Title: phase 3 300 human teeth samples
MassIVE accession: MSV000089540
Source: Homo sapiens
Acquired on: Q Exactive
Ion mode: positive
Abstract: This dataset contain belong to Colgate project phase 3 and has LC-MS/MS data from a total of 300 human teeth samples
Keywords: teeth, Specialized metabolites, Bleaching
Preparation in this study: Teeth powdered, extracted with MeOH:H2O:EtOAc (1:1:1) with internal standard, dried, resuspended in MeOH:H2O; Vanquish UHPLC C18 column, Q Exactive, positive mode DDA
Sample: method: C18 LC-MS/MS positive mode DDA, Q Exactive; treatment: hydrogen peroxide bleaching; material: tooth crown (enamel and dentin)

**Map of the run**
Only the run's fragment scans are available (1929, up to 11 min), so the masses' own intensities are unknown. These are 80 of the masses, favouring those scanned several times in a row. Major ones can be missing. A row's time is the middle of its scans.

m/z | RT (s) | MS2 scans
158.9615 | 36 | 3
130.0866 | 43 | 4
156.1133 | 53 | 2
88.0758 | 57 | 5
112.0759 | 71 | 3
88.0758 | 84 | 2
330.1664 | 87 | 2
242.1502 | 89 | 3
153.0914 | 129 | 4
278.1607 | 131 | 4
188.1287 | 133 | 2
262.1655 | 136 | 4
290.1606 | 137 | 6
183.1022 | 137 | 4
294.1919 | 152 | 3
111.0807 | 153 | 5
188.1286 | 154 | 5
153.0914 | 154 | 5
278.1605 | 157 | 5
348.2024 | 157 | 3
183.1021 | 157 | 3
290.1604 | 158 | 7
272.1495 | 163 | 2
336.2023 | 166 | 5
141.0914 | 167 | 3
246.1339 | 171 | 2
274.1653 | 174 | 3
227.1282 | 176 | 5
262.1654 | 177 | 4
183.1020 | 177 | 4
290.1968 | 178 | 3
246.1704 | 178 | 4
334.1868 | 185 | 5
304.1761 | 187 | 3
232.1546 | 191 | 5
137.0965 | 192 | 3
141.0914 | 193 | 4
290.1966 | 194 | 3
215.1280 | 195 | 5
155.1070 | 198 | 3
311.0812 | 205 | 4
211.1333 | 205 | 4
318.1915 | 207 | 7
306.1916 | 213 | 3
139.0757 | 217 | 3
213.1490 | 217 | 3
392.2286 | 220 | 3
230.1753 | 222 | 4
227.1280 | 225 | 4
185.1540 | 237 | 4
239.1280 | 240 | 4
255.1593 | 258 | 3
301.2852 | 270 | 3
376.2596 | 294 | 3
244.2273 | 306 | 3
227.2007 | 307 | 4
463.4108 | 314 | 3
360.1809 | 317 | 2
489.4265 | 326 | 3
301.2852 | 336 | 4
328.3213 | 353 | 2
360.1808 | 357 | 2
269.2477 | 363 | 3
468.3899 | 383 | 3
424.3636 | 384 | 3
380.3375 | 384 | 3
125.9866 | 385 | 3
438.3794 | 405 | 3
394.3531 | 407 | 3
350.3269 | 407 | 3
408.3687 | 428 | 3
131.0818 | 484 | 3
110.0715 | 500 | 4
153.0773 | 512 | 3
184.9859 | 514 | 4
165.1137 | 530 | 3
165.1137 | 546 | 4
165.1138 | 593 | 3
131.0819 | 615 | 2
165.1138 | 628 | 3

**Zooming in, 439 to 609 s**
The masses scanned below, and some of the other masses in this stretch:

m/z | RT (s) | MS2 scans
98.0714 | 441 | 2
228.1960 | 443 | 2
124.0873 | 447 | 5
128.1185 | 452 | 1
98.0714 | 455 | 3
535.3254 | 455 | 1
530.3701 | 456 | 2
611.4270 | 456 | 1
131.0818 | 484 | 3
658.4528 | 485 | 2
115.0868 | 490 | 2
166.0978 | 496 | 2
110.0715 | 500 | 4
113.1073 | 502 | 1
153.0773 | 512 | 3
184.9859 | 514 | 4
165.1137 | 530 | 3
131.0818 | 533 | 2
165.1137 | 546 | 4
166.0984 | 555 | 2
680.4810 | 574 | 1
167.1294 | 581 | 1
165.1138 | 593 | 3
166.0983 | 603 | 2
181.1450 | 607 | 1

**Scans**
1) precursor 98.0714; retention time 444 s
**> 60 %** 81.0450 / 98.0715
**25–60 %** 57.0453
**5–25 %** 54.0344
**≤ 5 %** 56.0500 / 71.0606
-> Composition C4H8N3+; not identified further. Estimated probability 1.00.

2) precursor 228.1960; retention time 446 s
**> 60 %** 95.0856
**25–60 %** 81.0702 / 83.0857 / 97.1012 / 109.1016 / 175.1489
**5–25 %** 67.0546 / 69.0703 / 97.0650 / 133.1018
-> Composition C13H26NO2+; not identified further. Estimated probability 1.00.

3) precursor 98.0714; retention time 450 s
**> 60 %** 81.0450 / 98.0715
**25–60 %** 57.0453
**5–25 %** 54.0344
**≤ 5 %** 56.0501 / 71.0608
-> Composition C4H8N3+; not identified further. Estimated probability 1.00.

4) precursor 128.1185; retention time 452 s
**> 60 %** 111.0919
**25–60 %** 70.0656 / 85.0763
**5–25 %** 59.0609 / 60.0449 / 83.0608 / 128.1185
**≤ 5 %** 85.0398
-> Composition C6H14N3+; not identified further. Estimated probability 1.00.
Ranked candidates for C6H13N3 [M+H]+: 2-(2-methyl-4,5-dihydroimidazol-1-yl)ethanamine, CC1=NCCN1CCN (0.10); other (0.90)

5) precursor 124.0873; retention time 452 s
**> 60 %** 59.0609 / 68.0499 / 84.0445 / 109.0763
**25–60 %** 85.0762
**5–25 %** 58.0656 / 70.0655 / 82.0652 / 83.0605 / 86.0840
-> Composition C6H10N3+; not identified further. Estimated probability 0.94.

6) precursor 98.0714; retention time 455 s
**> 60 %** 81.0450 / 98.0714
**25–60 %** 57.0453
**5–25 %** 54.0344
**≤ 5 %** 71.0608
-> Composition C4H8N3+; not identified further. Estimated probability 1.00.

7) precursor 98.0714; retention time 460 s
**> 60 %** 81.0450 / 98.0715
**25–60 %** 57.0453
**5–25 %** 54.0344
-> Composition C4H8N3+; not identified further. Estimated probability 1.00.

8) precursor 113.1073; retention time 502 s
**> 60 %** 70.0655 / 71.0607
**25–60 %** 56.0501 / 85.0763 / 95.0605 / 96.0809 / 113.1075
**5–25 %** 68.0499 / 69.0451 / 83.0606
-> Ion C6H13N2+, likely [M+H]+ of C6H12N2; structure open. Estimated probability 0.93.

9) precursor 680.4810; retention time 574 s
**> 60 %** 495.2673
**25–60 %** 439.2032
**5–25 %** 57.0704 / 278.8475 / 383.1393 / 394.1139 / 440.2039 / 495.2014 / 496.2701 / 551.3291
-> Composition C42H67NO4P+; not identified further. This ion alone may not settle the call. Estimated probability 0.95.

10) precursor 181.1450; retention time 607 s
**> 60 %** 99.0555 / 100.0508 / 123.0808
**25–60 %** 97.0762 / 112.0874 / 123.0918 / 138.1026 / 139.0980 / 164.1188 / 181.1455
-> Neutral losses: NH3 to 164.1188, C3H6 to 139.0980. Composition C9H17N4+; not identified further. This ion alone may not settle the call.

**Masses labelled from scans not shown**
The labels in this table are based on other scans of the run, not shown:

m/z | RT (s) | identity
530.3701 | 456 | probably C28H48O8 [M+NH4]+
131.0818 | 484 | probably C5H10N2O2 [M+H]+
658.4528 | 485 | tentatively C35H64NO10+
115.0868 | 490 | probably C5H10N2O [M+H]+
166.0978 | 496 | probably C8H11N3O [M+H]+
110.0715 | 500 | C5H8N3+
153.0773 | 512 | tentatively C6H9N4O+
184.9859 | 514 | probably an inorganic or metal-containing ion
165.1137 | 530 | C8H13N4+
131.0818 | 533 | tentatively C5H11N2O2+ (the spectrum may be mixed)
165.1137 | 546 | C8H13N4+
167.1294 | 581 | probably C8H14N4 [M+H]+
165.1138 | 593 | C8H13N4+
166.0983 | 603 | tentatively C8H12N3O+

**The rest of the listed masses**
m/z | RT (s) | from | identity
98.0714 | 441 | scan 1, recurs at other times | C4H8N3+ (perhaps background, or a peak's tail)
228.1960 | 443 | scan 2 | C13H26NO2+
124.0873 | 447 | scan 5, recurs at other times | C6H10N3+ (perhaps background, or a peak's tail)
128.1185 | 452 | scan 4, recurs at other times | C6H14N3+ (perhaps background, or a peak's tail)
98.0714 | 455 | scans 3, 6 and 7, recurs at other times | C4H8N3+ (perhaps background, or a peak's tail)
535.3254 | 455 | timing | probably [M+Na]+ of the molecule that gives 530.3701 (C28H48O8)
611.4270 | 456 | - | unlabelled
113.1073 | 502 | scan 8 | probably C6H12N2 [M+H]+
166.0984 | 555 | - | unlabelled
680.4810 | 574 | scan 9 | probably C42H67NO4P+
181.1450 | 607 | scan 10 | probably C9H17N4+

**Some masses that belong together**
- At 456 s, 2 masses probably come from one molecule, C28H48O8: 530.3701 [M+NH4]+ and 535.3254 [M+Na]+.